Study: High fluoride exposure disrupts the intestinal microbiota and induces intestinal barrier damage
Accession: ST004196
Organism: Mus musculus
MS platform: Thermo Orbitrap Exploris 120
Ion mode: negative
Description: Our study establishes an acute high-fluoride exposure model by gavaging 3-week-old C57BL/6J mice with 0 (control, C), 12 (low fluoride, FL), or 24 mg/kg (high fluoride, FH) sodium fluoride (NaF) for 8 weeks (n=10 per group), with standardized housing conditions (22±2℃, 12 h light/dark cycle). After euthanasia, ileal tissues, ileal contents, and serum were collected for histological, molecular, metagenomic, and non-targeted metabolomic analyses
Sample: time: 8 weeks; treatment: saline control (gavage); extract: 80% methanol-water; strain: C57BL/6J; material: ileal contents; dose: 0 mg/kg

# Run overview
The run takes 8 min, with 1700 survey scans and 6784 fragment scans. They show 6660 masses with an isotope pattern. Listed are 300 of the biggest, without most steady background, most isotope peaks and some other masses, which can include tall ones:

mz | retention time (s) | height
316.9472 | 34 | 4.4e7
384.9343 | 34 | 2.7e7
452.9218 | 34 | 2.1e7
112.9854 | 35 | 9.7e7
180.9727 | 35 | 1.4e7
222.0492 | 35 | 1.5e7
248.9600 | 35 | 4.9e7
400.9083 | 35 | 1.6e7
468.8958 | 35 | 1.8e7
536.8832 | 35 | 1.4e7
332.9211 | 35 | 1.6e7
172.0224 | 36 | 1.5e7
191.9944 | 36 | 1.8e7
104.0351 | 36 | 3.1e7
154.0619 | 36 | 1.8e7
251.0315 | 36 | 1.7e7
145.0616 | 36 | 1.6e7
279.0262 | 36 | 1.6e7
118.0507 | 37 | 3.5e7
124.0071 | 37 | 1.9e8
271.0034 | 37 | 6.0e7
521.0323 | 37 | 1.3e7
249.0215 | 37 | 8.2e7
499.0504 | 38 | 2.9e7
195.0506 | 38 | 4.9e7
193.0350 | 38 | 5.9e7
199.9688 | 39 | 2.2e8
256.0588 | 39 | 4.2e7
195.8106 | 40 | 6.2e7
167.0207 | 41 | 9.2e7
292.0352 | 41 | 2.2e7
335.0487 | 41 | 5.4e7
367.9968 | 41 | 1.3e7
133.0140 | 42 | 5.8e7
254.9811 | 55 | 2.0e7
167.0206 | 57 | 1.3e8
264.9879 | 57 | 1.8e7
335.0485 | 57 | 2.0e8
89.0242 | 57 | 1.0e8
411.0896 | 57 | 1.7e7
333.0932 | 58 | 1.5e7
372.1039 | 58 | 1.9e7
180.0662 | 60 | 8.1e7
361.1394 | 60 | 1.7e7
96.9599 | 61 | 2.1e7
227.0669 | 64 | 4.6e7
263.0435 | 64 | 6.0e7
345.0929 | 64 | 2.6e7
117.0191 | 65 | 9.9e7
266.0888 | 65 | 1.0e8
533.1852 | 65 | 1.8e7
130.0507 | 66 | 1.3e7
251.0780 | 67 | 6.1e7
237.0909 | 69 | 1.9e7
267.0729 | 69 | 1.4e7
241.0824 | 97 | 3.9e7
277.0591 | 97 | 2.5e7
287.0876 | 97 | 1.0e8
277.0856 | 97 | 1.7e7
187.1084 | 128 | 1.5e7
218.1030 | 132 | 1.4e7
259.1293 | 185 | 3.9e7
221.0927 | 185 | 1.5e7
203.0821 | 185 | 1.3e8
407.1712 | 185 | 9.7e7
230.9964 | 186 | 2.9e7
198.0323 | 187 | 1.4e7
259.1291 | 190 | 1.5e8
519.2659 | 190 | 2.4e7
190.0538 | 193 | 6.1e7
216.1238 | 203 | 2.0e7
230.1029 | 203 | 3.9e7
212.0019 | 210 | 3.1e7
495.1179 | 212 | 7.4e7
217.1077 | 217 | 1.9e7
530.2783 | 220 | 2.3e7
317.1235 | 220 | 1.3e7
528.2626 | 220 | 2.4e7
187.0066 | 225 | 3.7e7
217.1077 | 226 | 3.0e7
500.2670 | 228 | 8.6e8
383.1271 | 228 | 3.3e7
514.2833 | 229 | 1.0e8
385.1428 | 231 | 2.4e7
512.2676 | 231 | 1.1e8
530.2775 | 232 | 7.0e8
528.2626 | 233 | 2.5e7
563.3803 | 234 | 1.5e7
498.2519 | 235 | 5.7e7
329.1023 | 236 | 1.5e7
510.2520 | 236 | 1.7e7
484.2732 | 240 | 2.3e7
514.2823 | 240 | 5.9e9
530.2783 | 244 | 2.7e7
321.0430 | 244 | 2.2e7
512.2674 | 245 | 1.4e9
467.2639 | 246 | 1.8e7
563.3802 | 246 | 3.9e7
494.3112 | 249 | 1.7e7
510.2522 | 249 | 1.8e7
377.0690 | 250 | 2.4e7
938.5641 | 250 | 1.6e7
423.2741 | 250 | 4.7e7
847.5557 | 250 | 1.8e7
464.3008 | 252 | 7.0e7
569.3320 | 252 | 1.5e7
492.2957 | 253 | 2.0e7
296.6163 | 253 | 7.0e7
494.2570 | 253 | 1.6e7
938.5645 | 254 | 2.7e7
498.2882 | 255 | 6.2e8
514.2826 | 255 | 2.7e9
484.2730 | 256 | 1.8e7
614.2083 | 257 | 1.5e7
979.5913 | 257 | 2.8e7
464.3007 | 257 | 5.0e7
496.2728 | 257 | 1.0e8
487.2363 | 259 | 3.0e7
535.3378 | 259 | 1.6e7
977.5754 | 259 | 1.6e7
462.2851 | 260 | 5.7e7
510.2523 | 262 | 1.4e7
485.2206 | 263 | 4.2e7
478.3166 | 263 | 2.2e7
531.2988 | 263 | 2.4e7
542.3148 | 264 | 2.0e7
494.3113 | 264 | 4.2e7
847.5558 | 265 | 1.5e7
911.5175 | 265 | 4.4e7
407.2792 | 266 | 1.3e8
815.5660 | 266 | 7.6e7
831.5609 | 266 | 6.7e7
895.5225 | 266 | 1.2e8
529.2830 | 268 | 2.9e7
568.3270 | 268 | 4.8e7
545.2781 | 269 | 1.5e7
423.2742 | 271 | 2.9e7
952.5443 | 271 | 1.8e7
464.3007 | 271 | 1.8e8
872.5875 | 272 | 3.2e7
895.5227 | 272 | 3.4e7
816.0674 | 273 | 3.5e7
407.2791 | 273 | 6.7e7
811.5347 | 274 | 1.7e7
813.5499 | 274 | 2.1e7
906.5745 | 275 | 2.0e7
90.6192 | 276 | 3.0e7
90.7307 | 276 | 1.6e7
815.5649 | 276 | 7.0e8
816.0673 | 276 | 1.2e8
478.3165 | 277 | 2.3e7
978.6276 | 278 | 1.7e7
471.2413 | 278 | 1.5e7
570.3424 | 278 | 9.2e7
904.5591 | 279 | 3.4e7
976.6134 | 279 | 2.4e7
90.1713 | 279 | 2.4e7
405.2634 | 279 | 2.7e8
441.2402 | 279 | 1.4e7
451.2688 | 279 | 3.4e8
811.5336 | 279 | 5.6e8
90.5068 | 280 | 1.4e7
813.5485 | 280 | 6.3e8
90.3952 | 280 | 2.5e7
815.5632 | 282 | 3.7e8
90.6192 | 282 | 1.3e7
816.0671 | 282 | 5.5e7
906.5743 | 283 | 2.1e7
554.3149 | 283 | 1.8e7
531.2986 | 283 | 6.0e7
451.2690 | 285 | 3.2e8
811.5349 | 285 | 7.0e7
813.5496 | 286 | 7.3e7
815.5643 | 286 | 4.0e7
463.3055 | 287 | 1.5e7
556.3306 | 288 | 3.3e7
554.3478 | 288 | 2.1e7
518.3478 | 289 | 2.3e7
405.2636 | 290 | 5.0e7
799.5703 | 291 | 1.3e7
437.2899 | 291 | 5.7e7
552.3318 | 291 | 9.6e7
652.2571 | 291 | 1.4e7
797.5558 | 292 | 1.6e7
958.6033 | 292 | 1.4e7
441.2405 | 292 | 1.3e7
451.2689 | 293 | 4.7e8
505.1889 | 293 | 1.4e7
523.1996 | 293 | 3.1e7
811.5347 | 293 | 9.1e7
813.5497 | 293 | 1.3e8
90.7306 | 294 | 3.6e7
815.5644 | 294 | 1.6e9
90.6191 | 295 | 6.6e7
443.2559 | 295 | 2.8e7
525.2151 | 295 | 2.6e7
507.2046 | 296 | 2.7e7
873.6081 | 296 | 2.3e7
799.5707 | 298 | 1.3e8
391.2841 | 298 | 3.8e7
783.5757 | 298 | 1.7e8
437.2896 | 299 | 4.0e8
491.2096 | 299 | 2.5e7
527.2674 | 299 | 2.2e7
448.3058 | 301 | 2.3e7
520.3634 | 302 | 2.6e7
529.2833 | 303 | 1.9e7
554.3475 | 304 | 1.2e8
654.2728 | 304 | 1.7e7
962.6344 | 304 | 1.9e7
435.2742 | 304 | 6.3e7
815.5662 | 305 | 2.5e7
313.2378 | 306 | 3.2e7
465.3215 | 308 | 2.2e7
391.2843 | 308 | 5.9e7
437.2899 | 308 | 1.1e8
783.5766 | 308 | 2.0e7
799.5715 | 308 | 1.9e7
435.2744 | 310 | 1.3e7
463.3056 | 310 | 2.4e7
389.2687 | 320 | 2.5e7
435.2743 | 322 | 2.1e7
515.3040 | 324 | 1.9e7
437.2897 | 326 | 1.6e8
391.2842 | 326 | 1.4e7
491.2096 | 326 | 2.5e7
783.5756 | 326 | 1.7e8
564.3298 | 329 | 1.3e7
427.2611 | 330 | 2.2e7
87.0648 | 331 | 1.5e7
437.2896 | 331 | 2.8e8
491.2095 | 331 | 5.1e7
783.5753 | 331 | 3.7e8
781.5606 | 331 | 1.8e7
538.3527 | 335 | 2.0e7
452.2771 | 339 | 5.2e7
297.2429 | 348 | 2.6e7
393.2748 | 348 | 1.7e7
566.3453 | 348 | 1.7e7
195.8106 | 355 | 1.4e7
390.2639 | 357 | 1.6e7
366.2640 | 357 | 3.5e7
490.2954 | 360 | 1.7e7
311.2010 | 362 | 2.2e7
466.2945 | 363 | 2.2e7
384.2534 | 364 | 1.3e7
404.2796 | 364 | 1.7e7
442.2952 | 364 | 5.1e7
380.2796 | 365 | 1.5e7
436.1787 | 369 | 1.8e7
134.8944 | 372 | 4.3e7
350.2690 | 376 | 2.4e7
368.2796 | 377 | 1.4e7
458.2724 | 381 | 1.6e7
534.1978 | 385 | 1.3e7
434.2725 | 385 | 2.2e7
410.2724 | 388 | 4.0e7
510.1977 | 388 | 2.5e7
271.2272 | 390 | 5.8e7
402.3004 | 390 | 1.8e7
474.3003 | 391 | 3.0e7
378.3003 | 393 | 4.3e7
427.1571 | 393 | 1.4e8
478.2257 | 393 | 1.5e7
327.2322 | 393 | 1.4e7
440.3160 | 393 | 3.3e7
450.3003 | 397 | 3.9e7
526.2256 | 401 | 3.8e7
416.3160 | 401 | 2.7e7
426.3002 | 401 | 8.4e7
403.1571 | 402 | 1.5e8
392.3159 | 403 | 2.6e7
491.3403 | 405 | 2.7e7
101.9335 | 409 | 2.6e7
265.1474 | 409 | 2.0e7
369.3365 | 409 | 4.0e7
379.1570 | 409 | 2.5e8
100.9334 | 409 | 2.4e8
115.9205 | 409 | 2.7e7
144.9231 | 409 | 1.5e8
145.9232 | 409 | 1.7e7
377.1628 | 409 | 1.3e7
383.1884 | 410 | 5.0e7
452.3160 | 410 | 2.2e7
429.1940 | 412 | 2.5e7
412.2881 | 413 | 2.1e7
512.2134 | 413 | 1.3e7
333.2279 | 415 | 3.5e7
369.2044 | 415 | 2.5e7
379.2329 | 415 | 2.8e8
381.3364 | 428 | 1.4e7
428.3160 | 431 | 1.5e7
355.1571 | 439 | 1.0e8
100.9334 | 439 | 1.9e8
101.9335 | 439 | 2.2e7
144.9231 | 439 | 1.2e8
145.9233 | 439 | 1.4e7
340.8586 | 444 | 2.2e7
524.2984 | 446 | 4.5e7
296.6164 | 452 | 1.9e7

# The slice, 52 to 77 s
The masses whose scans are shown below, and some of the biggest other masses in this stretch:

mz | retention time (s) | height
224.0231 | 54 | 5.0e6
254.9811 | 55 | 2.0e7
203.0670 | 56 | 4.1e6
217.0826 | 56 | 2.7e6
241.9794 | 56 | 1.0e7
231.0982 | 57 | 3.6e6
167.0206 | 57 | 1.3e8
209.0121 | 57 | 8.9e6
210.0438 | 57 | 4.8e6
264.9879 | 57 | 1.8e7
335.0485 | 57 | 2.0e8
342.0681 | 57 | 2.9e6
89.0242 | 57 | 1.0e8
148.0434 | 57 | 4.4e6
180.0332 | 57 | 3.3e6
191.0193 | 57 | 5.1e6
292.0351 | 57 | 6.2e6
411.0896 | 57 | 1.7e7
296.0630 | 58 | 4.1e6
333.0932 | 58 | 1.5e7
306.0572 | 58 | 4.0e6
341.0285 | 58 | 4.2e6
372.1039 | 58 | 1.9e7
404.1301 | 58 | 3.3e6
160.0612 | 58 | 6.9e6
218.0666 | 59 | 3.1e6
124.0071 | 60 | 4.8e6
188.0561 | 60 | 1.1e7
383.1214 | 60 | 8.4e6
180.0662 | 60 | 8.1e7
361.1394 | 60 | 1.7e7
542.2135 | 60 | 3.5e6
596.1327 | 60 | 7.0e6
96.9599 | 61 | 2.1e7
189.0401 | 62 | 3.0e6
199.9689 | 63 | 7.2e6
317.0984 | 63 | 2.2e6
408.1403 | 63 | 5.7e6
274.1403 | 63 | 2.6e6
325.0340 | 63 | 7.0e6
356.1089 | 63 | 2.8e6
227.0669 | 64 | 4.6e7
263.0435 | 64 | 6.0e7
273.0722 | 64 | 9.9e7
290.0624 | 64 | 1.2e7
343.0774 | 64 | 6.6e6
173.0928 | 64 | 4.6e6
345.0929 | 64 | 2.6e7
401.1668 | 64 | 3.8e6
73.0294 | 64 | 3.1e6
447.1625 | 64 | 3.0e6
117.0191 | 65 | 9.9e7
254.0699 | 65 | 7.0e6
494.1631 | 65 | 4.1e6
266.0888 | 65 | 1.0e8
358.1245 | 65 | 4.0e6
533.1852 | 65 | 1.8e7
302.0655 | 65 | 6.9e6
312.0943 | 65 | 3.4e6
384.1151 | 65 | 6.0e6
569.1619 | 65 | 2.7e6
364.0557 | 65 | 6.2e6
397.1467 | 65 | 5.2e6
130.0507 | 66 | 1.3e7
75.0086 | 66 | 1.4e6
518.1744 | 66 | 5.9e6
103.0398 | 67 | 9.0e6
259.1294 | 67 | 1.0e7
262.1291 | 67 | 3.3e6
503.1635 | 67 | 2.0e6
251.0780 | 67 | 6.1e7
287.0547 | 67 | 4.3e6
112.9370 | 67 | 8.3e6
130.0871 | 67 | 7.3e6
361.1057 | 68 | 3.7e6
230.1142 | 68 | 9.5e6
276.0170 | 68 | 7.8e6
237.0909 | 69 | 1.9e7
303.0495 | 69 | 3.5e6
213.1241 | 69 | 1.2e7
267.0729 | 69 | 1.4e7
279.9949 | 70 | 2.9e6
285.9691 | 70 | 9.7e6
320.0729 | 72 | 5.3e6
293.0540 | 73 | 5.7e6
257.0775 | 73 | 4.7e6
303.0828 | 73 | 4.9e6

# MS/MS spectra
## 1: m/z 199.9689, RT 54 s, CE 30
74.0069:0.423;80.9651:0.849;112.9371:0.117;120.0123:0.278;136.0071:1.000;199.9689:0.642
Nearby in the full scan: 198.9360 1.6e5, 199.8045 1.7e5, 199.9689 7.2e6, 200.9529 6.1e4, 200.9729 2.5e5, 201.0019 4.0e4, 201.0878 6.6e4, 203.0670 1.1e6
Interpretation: [M-H]-, C3H7NO5S2, NC(CSS(=O)(=O)O)C(=O)O, Cysteine-S-sulfate [level 2].
Assigned peaks: 74.0069 = C2H4NS- | 80.9651 = HO3S- | 112.9371 = HO3S2- (loss of C3H5NO2) | 120.0123 = C3H6NO2S- (loss of SO3) | 136.0071 = C3H6NO3S- (loss of O2S) | 199.9689 = precursor

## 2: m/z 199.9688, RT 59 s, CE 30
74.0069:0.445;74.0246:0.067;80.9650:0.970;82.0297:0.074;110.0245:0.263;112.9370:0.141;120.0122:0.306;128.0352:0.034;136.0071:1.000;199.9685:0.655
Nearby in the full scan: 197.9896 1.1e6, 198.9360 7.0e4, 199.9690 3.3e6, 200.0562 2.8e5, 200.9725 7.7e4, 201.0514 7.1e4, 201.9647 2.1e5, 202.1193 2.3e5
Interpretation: [M-H]-, C3H7NO5S2, NC(CSS(=O)(=O)O)C(=O)O, Cysteine-S-sulfate [level 2]. Compound class: Carboxylic acids and derivatives.
Assigned peaks: 74.0069 = C2H4NS- | 80.9650 = HO3S- | 112.9370 = HO3S2- (loss of C3H5NO2) | 120.0122 = C3H6NO2S- (loss of SO3) | 136.0071 = C3H6NO3S- (loss of O2S) | 199.9685 = precursor

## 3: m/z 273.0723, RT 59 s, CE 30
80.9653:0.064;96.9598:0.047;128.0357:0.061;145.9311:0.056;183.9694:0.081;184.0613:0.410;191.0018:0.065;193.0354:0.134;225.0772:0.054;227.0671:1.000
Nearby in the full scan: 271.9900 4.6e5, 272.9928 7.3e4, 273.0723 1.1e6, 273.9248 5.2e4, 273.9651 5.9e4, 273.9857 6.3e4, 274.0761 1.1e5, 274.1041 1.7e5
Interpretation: The ion is C10H13N2O7-.
Assigned peaks: 128.0357 = C5H6NO3- | 184.0613 = C8H10NO4- (loss of C2H3NO3) | 193.0354 = C6H9O7- (loss of C4H4N2) | 227.0671 = C9H11N2O5- (loss of CH2O2)

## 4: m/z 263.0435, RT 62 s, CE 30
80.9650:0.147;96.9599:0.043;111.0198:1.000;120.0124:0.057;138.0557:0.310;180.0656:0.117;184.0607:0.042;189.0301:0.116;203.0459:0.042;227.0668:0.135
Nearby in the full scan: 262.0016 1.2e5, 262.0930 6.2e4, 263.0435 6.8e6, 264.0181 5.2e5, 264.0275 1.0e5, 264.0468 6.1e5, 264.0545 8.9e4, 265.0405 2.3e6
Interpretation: Comes out with scan 3, and together they fit one molecule, C9H12N2O5, as [M+HCOO]- there and [M+Cl]- here. Tentatively deoxyuridine, O=c1ccn(C2CC(O)C(CO)O2)c(=O)[nH]1 (C9H12N2O5, [M+Cl]-).
Structure candidates for C9H12N2O5 [M+Cl]-, most likely first: deoxyuridine, O=c1ccn(C2CC(O)C(CO)O2)c(=O)[nH]1: 0.64 | CC1OC(n2ccc(=O)[nH]c2=O)C(O)C1O: 0.15 | O=c1ccn(C2COC(CO)C2O)c(=O)[nH]1: 0.03 | O=c1ccn(C2OC(CO)C2CO)c(=O)[nH]1: 0.03 | something else: 0.15
Assigned peaks: 111.0198 = C4H3N2O2- | 138.0557 = C7H8NO2- | 180.0656 = C9H10NO3- (loss of H2ClNO2) | 184.0607 = C8H10NO4- (loss of CH2ClNO) | 227.0668 = C9H11N2O5- (loss of HCl)

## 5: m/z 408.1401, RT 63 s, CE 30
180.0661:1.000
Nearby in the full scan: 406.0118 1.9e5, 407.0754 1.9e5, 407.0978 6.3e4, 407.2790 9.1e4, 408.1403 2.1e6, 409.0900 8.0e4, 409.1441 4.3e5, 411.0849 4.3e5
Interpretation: Ion formula probably C18H22N3O8-.
Assigned peaks: 180.0661 = C9H10NO3-

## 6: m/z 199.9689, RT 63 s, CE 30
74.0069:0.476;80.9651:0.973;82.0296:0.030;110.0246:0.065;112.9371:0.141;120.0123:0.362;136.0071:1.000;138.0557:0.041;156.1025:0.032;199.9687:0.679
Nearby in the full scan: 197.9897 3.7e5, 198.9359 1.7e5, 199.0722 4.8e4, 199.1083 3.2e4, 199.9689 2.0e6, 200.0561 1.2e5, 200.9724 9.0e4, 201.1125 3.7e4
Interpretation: [M-H]- of Cysteine-S-sulfate (C3H7NO5S2); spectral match. NC(CSS(=O)(=O)O)C(=O)O Regioisomers cannot be ruled out by MS2. Class: Organic acids and derivatives / Carboxylic acids and derivatives.
Assigned peaks: 74.0069 = C2H4NS- | 80.9651 = HO3S- | 112.9371 = HO3S2- (loss of C3H5NO2) | 120.0123 = C3H6NO2S- (loss of SO3) | 136.0071 = C3H6NO3S- (loss of O2S) | 199.9687 = precursor

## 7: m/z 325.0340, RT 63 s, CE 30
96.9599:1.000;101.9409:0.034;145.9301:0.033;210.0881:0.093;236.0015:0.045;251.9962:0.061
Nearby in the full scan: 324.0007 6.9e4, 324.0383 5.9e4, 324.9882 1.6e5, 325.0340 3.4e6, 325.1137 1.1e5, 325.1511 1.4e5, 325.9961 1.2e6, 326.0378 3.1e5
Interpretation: Ion formula probably C9H13N2O9S-.
Structure candidates for C9H14N2O9S [M-H]-, most likely first: O=C1CCN(C2OC(COS(=O)(=O)O)C(O)C2O)C(=O)N1 (in silico): 0.12 | something else: 0.88
Assigned peaks: 96.9599 = HO4S-

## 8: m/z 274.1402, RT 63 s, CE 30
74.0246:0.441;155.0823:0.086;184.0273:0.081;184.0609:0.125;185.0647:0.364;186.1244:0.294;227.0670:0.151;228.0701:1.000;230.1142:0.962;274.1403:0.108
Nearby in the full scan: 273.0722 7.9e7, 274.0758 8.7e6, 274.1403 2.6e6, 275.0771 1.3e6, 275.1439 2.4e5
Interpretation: The ion is C11H20N3O5-. The spectrum may be mixed.
Assigned peaks: 74.0246 = C2H4NO2- | 155.0823 = C7H11N2O2- | 184.0609 = C8H10NO4- (loss of C3H10N2O) | 186.1244 = C8H16N3O2- (loss of C3H4O3) | 230.1142 = C9H16N3O4- (loss of C2H4O) | 274.1403 = precursor

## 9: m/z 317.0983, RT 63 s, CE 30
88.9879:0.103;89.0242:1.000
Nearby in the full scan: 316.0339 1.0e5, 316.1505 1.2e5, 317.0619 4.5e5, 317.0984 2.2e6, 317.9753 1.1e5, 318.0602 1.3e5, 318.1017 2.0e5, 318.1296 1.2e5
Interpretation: Ion formula probably C12H17N2O8-.
Assigned peaks: 88.9879 = C2HO4- | 89.0242 = C3H5O3-

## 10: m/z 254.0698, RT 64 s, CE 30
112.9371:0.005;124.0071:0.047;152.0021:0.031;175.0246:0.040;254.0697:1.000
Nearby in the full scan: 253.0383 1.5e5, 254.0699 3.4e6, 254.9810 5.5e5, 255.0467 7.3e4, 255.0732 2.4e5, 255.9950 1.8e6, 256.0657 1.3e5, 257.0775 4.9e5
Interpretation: Likely CC(C)(CO)C(O)C(=O)NCCS(=O)(=O)O (C8H17NO6S, [M-H]-). Class: Fatty Acyls.
Structure candidates for C8H17NO6S [M-H]-, most likely first: CC(C)(CO)C(O)C(=O)NCCS(=O)(=O)O: 0.77 | something else: 0.23
Assigned peaks: 124.0071 = C2H6NO3S- taurine | 152.0021 = C3H6NO4S- | 175.0246 = C6H7O6- | 254.0697 = precursor

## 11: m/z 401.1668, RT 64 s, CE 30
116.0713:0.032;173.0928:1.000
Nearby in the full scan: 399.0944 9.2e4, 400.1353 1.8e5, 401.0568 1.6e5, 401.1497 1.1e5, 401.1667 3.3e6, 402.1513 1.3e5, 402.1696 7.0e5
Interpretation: Formula candidates: C16H25N4O8- 0.68. Top candidate: [M-H]- of C16H26N4O8. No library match.

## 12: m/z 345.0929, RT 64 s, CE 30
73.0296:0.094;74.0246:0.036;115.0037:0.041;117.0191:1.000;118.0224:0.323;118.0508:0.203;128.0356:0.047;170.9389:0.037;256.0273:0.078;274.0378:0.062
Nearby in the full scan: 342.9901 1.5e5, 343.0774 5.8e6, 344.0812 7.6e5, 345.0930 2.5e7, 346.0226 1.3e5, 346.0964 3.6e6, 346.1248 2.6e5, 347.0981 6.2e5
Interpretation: Formula: undetermined. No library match.

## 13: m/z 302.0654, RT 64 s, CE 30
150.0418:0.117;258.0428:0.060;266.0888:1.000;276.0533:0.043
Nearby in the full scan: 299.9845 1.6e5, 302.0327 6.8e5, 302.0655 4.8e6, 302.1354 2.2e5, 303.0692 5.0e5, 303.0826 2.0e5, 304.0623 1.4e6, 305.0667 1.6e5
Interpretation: Tentatively 2'-Deoxyguanosine, N=c1nc(O)c2ncn(C3CC(O)C(CO)O3)c2[nH]1 (C10H13N5O4, [M+Cl]-). Class: Purine nucleosides.
Structure candidates for C10H13N5O4 [M+Cl]-, most likely first: 2'-Deoxyguanosine, N=c1nc(O)c2ncn(C3CC(O)C(CO)O3)c2[nH]1: 0.64 | something else: 0.36
Assigned peaks: 150.0418 = C5H4N5O- | 266.0888 = C10H12N5O4- (loss of HCl)

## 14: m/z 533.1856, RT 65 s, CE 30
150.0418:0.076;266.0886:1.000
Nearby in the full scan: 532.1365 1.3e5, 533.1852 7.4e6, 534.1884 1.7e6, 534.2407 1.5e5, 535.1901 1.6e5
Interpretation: Appears at about the same time as scan 13, and the two masses fit one molecule, C10H13N5O4, as [M+Cl]- there and [2M-H]- here. That would make the ion C20H25N10O8-.
Assigned peaks: 150.0418 = C5H4N5O- | 266.0886 = C10H12N5O4-

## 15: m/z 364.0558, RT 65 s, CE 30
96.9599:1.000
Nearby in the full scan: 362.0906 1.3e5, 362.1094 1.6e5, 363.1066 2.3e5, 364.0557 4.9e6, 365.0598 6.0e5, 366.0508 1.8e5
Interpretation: Reads as inorganic or metal-containing ion. A better scan would help confirm this.

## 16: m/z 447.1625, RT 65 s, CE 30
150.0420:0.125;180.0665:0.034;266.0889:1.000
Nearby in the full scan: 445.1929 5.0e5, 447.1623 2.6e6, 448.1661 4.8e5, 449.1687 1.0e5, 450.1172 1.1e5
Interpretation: Formula: undetermined. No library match.

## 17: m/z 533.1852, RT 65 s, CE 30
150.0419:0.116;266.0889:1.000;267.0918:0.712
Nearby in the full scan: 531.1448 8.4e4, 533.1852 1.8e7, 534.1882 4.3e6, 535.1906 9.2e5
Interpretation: Elutes with scan 13, and together they fit one molecule, C10H13N5O4, as [M+Cl]- there and [2M-H]- here. So this ion is probably C20H25N10O8-.
Assigned peaks: 150.0419 = C5H4N5O- | 266.0889 = C10H12N5O4-

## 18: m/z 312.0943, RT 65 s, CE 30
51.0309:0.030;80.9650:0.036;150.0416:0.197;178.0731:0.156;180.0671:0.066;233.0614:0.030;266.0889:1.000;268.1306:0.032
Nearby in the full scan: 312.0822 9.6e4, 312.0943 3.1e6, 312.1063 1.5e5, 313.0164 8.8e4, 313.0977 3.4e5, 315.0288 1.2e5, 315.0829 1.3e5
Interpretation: Comes out with scan 13, and together they fit one molecule, C10H13N5O4, as [M+Cl]- there and [M+HCOO]- here. That would make the ion C11H14N5O6-.
Assigned peaks: 150.0416 = C5H4N5O- | 178.0731 = C7H8N5O- | 180.0671 = C9H10NO3- | 266.0889 = C10H12N5O4- (loss of CH2O2)

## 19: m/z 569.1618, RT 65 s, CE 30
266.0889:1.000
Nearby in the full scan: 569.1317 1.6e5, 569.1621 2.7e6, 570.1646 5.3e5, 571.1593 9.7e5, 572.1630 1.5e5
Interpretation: The ion is C20H26ClN10O8-. This ion alone may not settle the call.

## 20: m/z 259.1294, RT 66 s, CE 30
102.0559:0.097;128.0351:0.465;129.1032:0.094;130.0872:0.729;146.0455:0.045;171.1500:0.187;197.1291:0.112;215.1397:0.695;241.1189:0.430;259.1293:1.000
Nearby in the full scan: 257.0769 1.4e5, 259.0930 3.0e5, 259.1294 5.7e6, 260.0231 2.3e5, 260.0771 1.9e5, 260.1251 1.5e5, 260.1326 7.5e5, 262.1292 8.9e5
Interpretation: [M-H]- of C11H20N2O5; a weak lead is Leu-Glu, CC(C)CC(N)C(=O)NC(CCC(=O)O)C(=O)O or something close to it. Class: Carboxylic acids and derivatives.
Structure candidates for C11H20N2O5 [M-H]-, most likely first: Leu-Glu, CC(C)CC(N)C(=O)NC(CCC(=O)O)C(=O)O: 0.10 | Isoleucylglutamate, CCC(C)C(N)C(=O)NC(CCC(=O)O)C(=O)O: 0.07 | something else: 0.83
Assigned peaks: 102.0559 = C4H8NO2- | 128.0351 = C5H6NO3- | 129.1032 = C6H13N2O- | 130.0872 = C6H12NO2- | 146.0455 = C5H8NO4- | 171.1500 = C9H19N2O- (loss of C2O4) | 197.1291 = C10H17N2O2- (loss of CH2O3) | 215.1397 = C10H19N2O3- (loss of CO2) | 241.1189 = C11H17N2O4- (loss of H2O) | 259.1293 = precursor

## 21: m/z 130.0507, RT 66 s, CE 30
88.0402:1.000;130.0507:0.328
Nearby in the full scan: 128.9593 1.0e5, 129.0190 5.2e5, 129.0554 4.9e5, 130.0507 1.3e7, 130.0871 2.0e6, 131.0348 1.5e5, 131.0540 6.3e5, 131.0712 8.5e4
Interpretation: C5H8NO3-; most likely C5H9NO3 as [M-H]-. No structure assigned. Class: Carboxylic acids and derivatives. A better scan would help confirm this.
Structure candidates for C5H9NO3 [M-H]-, most likely first: N-acetylalanine, CC(=O)NC(C)C(=O)O: 0.37 | 2-(1-hydroxyethenylamino)propanoic acid, C=C(O)NC(C)C(=O)O: 0.10 | N-Acetyl-beta-alanine, CC(=O)NCCC(=O)O: 0.09 | something else: 0.44
Assigned peaks: 88.0402 = C3H6NO2- (loss of C2H2O) | 130.0507 = precursor

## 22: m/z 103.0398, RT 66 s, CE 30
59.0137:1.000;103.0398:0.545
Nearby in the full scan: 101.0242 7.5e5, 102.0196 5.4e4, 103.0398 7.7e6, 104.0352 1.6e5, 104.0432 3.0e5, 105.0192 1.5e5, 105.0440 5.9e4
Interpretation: The ion is C4H7O3-.
Assigned peaks: 59.0137 = C2H3O2- (loss of C2H4O) | 103.0398 = precursor

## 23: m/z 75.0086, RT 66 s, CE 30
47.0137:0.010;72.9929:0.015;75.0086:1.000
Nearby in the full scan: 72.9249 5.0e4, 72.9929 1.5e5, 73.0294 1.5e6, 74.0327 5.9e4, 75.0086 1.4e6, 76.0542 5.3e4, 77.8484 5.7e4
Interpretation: Ion formula probably C2H3O3-. Possibly formed in the source.

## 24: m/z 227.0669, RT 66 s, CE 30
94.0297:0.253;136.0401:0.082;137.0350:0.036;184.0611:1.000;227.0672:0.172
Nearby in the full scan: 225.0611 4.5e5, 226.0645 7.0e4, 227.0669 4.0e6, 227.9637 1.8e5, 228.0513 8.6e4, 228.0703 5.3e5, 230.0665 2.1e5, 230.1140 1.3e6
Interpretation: Elutes with scan 4, and together they fit one molecule, C9H12N2O5, as [M+Cl]- there and [M-H]- here. deoxyuridine, C9H12N2O5, [M-H]-, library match (level 2). SMILES O=c1nc(O)ccn1C1CC(O)C(CO)O1.
Assigned peaks: 94.0297 = C5H4NO- | 136.0401 = C7H6NO2- (loss of C2H5NO3) | 137.0350 = C6H5N2O2- (loss of C3H6O3) | 184.0611 = C8H10NO4- (loss of HNCO) | 227.0672 = precursor

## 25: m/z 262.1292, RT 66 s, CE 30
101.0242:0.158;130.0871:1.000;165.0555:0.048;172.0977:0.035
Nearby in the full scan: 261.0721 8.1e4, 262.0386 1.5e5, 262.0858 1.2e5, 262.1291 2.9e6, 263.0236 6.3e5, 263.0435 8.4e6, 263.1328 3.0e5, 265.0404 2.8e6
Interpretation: C11H20NO6-; most likely C11H21NO6 as [M-H]-. No structure assigned. Class: Carboxylic acids and derivatives.
Structure candidates for C11H21NO6 [M-H]-, most likely first: CC(C)CC(NCC(=O)C(O)C(O)CO)C(=O)O: 0.17 | CCC(C)C(NCC(=O)C(O)C(O)CO)C(=O)O: 0.05 | something else: 0.78
Assigned peaks: 101.0242 = C4H5O3- | 130.0871 = C6H12NO2- | 165.0555 = C9H9O3-

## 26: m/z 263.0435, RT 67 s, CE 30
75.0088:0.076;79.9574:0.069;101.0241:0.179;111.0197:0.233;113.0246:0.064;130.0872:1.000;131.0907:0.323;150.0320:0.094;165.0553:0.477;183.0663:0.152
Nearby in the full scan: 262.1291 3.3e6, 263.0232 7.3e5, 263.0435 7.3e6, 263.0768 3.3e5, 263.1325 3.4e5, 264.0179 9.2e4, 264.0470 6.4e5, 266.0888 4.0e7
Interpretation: Appears at about the same time as scan 24, and together they fit one molecule, C9H12N2O5, as [M-H]- there and [M+Cl]- here. Tentatively deoxyuridine, O=c1ccn(C2CC(O)C(CO)O2)c(=O)[nH]1 (C9H12N2O5, [M+Cl]-). Class: Pyrimidine nucleosides.
Structure candidates for C9H12N2O5 [M+Cl]-, most likely first: deoxyuridine, O=c1ccn(C2CC(O)C(CO)O2)c(=O)[nH]1: 0.70 | O=c1ccn(C2COC(CO)C2O)c(=O)[nH]1: 0.04 | CC1OC(n2ccc(=O)[nH]c2=O)C(O)C1O: 0.03 | something else: 0.23
Assigned peaks: 75.0088 = C2H3O3- | 101.0241 = C4H5O3- | 111.0197 = C4H3N2O2- | 130.0872 = C6H12NO2- | 150.0320 = C5H9ClNO2- | 165.0553 = C9H9O3- (loss of H3ClN2O2) | 183.0663 = C9H11O4- (loss of HClN2O)

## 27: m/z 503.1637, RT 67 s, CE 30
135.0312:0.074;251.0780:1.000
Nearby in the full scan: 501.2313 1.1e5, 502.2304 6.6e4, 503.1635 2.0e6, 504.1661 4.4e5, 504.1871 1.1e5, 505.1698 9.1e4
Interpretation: The ion is C20H23N8O8-.
Assigned peaks: 135.0312 = C5H3N4O- | 251.0780 = C10H11N4O4-

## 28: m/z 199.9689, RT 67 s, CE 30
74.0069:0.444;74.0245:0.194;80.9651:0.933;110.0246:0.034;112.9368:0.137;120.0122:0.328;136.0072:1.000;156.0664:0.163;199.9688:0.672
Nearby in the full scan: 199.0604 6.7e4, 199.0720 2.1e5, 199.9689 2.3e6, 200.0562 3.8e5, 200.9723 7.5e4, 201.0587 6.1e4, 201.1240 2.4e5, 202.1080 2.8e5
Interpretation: Neutral formula C3H7NO5S2 ([M-H]-); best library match Cysteine-S-sulfate, SMILES NC(CSS(=O)(=O)O)C(=O)O. Class: Organic acids and derivatives > Carboxylic acids and derivatives.
Assigned peaks: 74.0069 = C2H4NS- | 80.9651 = HO3S- | 112.9368 = HO3S2- (loss of C3H5NO2) | 120.0122 = C3H6NO2S- (loss of SO3) | 136.0072 = C3H6NO3S- (loss of O2S) | 199.9688 = precursor

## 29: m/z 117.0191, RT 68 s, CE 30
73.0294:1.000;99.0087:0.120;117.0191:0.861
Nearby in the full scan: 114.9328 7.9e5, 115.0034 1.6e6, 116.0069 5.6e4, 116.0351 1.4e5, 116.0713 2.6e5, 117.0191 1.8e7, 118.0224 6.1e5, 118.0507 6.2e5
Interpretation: Likely Succinic acid, O=C(O)CCC(=O)O (C4H6O4, [M-H]-).
Structure candidates for C4H6O4 [M-H]-, most likely first: Succinic acid, O=C(O)CCC(=O)O: 0.72 | something else: 0.28
Assigned peaks: 73.0294 = C3H5O2- (loss of CO2) | 99.0087 = C4H3O3- (loss of H2O) | 117.0191 = precursor

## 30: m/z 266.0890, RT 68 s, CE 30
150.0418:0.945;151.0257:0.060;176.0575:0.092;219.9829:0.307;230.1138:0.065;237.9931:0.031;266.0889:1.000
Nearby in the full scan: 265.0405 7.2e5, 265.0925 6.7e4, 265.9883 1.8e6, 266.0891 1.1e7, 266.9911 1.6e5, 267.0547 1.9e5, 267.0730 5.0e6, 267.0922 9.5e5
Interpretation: Comes out with scan 13, and the two masses fit one molecule, C10H13N5O4, as [M+Cl]- there and [M-H]- here. Tentatively 2'-Deoxyguanosine, N=c1nc(O)c2ncn(C3CC(O)C(CO)O3)c2[nH]1 (C10H13N5O4, [M-H]-).
Structure candidates for C10H13N5O4 [M-H]-, most likely first: 2'-Deoxyguanosine, N=c1nc(O)c2ncn(C3CC(O)C(CO)O3)c2[nH]1: 0.64 | O=c1[nH]c(NC2CC(O)C(CO)O2)nc2nc[nH]c12: 0.06 | something else: 0.30
Assigned peaks: 150.0418 = C5H4N5O- | 151.0257 = C5H3N4O2- | 176.0575 = C7H6N5O- (loss of C3H6O3) | 266.0889 = precursor

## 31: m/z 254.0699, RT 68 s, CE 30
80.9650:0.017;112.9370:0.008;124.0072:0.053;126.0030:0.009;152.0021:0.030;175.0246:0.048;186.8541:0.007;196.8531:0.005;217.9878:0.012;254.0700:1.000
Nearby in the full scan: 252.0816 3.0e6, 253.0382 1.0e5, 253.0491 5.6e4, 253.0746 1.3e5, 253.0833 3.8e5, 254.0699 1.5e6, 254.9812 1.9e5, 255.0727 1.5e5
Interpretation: Likely CC(C)(CO)C(O)C(=O)NCCS(=O)(=O)O (C8H17NO6S, [M-H]-). Class: Fatty Acyls.
Structure candidates for C8H17NO6S [M-H]-, most likely first: CC(C)(CO)C(O)C(=O)NCCS(=O)(=O)O: 0.75 | something else: 0.25
Assigned peaks: 80.9650 = HO3S- | 124.0072 = C2H6NO3S- taurine | 152.0021 = C3H6NO4S- | 175.0246 = C6H7O6- | 254.0700 = precursor

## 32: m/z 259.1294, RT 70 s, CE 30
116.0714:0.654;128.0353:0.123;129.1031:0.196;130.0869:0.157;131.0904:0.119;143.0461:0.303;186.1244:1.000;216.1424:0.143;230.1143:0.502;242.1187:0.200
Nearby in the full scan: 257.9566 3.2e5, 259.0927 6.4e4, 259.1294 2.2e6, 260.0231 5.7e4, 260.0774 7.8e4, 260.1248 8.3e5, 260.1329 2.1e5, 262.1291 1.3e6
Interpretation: The ion is C11H19N2O5-. A better scan would help confirm this.

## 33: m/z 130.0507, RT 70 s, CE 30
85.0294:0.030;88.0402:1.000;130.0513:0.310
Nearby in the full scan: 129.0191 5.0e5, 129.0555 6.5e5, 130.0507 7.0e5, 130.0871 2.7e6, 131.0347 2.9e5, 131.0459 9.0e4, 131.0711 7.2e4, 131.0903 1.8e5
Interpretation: C5H8NO3-; most likely C5H9NO3 as [M-H]-. No structure assigned. Class: Carboxylic acids and derivatives. A better scan would help confirm this. The spectrum may be mixed.
Structure candidates for C5H9NO3 [M-H]-, most likely first: N-acetylalanine, CC(=O)NC(C)C(=O)O: 0.37 | 2-(1-hydroxyethenylamino)propanoic acid, C=C(O)NC(C)C(=O)O: 0.10 | N-Acetyl-beta-alanine, CC(=O)NCCC(=O)O: 0.09 | something else: 0.44
Assigned peaks: 88.0402 = C3H6NO2- (loss of C2H2O) | 130.0513 = precursor

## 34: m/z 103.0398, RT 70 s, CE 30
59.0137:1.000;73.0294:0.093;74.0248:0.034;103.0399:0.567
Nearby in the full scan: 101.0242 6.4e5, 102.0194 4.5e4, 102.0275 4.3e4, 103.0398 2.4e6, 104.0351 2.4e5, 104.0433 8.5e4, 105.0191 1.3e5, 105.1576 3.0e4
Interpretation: The ion is C4H7O3-.
Assigned peaks: 59.0137 = C2H3O2- (loss of C2H4O) | 73.0294 = C3H5O2- (loss of CH2O) | 103.0399 = precursor

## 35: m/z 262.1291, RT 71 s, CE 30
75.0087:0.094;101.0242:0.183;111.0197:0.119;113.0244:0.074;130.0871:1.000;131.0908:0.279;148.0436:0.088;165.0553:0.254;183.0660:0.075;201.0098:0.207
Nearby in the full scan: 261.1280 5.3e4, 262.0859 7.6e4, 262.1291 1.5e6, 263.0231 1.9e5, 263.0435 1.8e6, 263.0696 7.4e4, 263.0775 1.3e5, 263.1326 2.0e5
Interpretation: C11H20NO6-; most likely C11H21NO6 as [M-H]-. No structure assigned.
Assigned peaks: 75.0087 = C2H3O3- | 101.0242 = C4H5O3- | 113.0244 = C5H5O3- | 130.0871 = C6H12NO2- | 165.0553 = C9H9O3- | 183.0660 = C9H11O4-

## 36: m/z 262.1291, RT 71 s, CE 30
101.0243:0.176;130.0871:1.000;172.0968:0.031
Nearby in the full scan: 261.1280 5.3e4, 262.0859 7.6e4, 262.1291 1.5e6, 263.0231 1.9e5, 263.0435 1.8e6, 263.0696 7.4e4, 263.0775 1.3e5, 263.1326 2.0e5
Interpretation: C11H20NO6-; most likely C11H21NO6 as [M-H]-. No structure assigned.
Structure candidates for C11H21NO6 [M-H]-, most likely first: CC(C)CC(NCC(=O)C(O)C(O)CO)C(=O)O: 0.17 | CCC(C)C(NCC(=O)C(O)C(O)CO)C(=O)O: 0.05 | something else: 0.78
Assigned peaks: 101.0243 = C4H5O3- | 130.0871 = C6H12NO2-

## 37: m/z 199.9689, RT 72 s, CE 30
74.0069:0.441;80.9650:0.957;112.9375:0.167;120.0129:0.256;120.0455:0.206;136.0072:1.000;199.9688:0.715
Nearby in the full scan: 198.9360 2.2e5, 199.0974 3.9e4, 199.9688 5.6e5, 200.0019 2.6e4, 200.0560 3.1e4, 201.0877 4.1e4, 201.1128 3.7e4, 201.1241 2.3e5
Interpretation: Level 2: Cysteine-S-sulfate | C3H7NO5S2 | [M-H]- | NC(CSS(=O)(=O)O)C(=O)O.
Assigned peaks: 74.0069 = C2H4NS- | 80.9650 = HO3S- | 112.9375 = HO3S2- (loss of C3H5NO2) | 120.0129 = C3H6NO2S- (loss of SO3) | 136.0072 = C3H6NO3S- (loss of O2S) | 199.9688 = precursor

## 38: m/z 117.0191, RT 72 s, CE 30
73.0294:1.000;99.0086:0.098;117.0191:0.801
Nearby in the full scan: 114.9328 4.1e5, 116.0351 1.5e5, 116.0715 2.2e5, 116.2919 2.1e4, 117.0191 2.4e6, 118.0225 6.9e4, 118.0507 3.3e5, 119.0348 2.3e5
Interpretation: Tentatively Succinic acid, O=C(O)CCC(=O)O (C4H6O4, [M-H]-).
Structure candidates for C4H6O4 [M-H]-, most likely first: Succinic acid, O=C(O)CCC(=O)O: 0.63 | something else: 0.37
Assigned peaks: 73.0294 = C3H5O2- (loss of CO2) | 99.0086 = C4H3O3- (loss of H2O) | 117.0191 = precursor

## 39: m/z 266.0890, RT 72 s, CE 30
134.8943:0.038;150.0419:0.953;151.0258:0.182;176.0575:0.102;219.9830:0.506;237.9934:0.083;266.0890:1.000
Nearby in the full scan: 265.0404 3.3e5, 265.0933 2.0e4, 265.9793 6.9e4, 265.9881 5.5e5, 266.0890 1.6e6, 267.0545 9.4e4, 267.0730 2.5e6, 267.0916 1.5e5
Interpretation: Appears at about the same time as scan 13, and the two masses fit one molecule, C10H13N5O4, as [M+Cl]- there and [M-H]- here. Tentatively 2'-Deoxyguanosine, N=c1nc(O)c2ncn(C3CC(O)C(CO)O3)c2[nH]1 (C10H13N5O4, [M-H]-).
Structure candidates for C10H13N5O4 [M-H]-, most likely first: 2'-Deoxyguanosine, N=c1nc(O)c2ncn(C3CC(O)C(CO)O3)c2[nH]1: 0.64 | O=c1[nH]c(NC2CC(O)C(CO)O2)nc2nc[nH]c12: 0.06 | something else: 0.30
Assigned peaks: 150.0419 = C5H4N5O- | 151.0258 = C5H3N4O2- | 176.0575 = C7H6N5O- (loss of C3H6O3) | 266.0890 = precursor

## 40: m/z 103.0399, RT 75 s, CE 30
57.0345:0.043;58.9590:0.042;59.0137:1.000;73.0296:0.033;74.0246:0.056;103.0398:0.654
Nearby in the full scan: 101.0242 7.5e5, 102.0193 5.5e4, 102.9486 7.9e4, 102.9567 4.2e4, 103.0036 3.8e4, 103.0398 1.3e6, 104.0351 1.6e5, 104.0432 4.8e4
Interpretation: The ion is C4H7O3-.
Assigned peaks: 57.0345 = C3H5O- (loss of CH2O2) | 59.0137 = C2H3O2- (loss of C2H4O) | 103.0398 = precursor

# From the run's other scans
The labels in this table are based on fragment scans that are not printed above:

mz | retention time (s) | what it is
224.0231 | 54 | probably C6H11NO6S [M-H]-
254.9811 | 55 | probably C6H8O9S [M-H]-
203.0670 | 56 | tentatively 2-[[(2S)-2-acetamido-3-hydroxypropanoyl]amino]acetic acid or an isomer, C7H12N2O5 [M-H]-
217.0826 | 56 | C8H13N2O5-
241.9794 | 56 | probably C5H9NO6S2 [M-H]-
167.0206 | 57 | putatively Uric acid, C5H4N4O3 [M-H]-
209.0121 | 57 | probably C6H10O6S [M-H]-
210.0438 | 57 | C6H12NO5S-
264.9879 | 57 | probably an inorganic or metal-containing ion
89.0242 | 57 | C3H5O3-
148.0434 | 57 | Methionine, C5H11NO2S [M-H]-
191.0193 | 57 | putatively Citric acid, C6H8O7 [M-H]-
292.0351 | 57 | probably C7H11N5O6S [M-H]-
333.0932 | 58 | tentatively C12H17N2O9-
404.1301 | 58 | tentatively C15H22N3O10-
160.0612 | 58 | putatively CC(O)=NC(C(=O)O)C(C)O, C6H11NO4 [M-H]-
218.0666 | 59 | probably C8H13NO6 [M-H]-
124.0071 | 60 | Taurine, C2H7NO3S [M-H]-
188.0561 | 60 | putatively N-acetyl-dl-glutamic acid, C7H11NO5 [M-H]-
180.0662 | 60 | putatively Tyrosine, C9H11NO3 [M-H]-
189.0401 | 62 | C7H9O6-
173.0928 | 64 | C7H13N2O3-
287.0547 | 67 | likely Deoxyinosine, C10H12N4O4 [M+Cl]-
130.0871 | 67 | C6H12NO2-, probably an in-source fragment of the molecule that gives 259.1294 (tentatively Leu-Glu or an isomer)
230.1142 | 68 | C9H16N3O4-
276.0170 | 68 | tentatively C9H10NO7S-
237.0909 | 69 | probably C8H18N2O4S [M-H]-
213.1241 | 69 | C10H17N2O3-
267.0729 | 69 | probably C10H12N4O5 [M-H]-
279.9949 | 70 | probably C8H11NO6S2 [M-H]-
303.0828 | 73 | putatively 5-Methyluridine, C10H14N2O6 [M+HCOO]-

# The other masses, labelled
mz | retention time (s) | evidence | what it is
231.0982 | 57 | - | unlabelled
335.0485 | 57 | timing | probably [2M-H]- of the molecule that gives 167.0206 (putatively Uric acid)
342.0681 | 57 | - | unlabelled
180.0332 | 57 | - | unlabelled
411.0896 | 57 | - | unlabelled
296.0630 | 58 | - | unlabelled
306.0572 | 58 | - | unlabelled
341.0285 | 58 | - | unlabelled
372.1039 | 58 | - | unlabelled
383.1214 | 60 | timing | probably [2M+Na-2H]- of the molecule that gives 180.0662 (putatively Tyrosine)
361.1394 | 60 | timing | probably [2M-H]- of the molecule that gives 180.0662 (putatively Tyrosine)
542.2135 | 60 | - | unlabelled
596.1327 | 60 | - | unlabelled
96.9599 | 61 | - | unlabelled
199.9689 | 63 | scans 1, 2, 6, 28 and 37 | putatively Cysteine-S-sulfate, C3H7NO5S2 [M-H]-
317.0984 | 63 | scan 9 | tentatively C12H17N2O8-
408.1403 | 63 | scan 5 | tentatively C18H22N3O8-
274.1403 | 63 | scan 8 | C11H20N3O5- (the spectrum may be mixed)
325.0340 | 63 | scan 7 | tentatively C9H13N2O9S-
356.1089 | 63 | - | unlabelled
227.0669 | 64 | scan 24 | putatively deoxyuridine, C9H12N2O5 [M-H]-
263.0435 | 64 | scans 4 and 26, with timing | probably [M+Cl]- of the molecule that gives 227.0669 (putatively deoxyuridine)
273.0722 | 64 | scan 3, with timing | probably [M+HCOO]- of the molecule that gives 227.0669 (putatively deoxyuridine)
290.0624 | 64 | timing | probably [M+NO3]- of the molecule that gives 227.0669 (putatively deoxyuridine)
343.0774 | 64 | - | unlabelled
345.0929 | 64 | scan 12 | unlabelled
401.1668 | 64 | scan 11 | unlabelled
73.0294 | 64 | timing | probably an in-source fragment of the molecule that gives 117.0191 (likely Succinic acid)
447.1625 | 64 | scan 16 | unlabelled
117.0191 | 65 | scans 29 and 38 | likely Succinic acid, C4H6O4 [M-H]-
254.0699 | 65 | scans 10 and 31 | likely CC(C)(CO)C(O)C(=O)NCCS(=O)(=O)O, C8H17NO6S [M-H]-
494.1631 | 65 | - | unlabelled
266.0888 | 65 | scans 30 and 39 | tentatively 2'-Deoxyguanosine, C10H13N5O4 [M-H]-
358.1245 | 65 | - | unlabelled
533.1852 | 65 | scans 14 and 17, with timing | probably [2M-H]- of the molecule that gives 266.0888 (tentatively 2'-Deoxyguanosine)
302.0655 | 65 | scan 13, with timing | probably [M+Cl]- of the molecule that gives 266.0888 (tentatively 2'-Deoxyguanosine)
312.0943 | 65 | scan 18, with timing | probably [M+HCOO]- of the molecule that gives 266.0888 (tentatively 2'-Deoxyguanosine)
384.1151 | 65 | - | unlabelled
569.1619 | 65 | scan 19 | probably C20H26ClN10O8-
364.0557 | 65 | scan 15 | probably an inorganic or metal-containing ion
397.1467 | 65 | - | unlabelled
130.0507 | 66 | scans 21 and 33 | probably C5H9NO3 [M-H]-
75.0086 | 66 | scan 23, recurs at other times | tentatively C2H3O3- (perhaps background, or a peak's tail)
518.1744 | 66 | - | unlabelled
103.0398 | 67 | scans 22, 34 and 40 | C4H7O3-
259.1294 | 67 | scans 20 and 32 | tentatively Leu-Glu or an isomer, C11H20N2O5 [M-H]-
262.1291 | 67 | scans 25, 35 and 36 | probably C11H21NO6 [M-H]-
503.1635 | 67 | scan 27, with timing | probably [2M-H]- of the molecule that gives 287.0547 (likely Deoxyinosine)
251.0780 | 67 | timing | probably [M-H]- of the molecule that gives 287.0547 (likely Deoxyinosine)
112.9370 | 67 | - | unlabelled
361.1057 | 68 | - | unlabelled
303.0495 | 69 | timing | probably [M+Cl]- of the molecule that gives 267.0729 (C10H12N4O5)
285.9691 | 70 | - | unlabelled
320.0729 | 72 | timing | probably [M+NO3]- of the molecule that gives 303.0828 (putatively 5-Methyluridine)
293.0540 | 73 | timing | probably [M+Cl]- of the molecule that gives 303.0828 (putatively 5-Methyluridine)
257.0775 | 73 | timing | probably [M-H]- of the molecule that gives 303.0828 (putatively 5-Methyluridine)

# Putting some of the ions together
- At 57 s, 2 masses probably come from one molecule, putatively Uric acid (C5H4N4O3): 167.0206 [M-H]- and 335.0485 [2M-H]-.
- At 60 s, 3 masses probably come from one molecule, putatively Tyrosine (C9H11NO3): 180.0662 [M-H]-, 361.1394 [2M-H]- and 383.1214 [2M+Na-2H]-.
- At 64 s, 4 masses probably come from one molecule, putatively deoxyuridine (C9H12N2O5): 227.0669 [M-H]-, 273.0722 [M+HCOO]-, 263.0435 [M+Cl]- and 290.0624 [M+NO3]-.
- At 65 s, 2 masses probably come from one molecule, likely Succinic acid (C4H6O4): 117.0191 [M-H]- and 73.0294 fragment.
- At 65 s, 4 masses probably come from one molecule, tentatively 2'-Deoxyguanosine (C10H13N5O4): 266.0888 [M-H]-, 312.0943 [M+HCOO]-, 302.0655 [M+Cl]- and 533.1852 [2M-H]-.
- At 67 s, 2 masses probably come from one molecule, tentatively Leu-Glu or an isomer (C11H20N2O5): 259.1294 [M-H]- and 130.0871 fragment.
- At 67 s, 3 masses probably come from one molecule, likely Deoxyinosine (C10H12N4O4): 287.0547 [M+Cl]-, 251.0780 [M-H]- and 503.1635 [2M-H]-.
- At 69 s, 2 masses probably come from one molecule, C10H12N4O5: 267.0729 [M-H]- and 303.0495 [M+Cl]-.
- At 73 s, 4 masses probably come from one molecule, putatively 5-Methyluridine (C10H14N2O6): 303.0828 [M+HCOO]-, 257.0775 [M-H]-, 293.0540 [M+Cl]- and 320.0729 [M+NO3]-.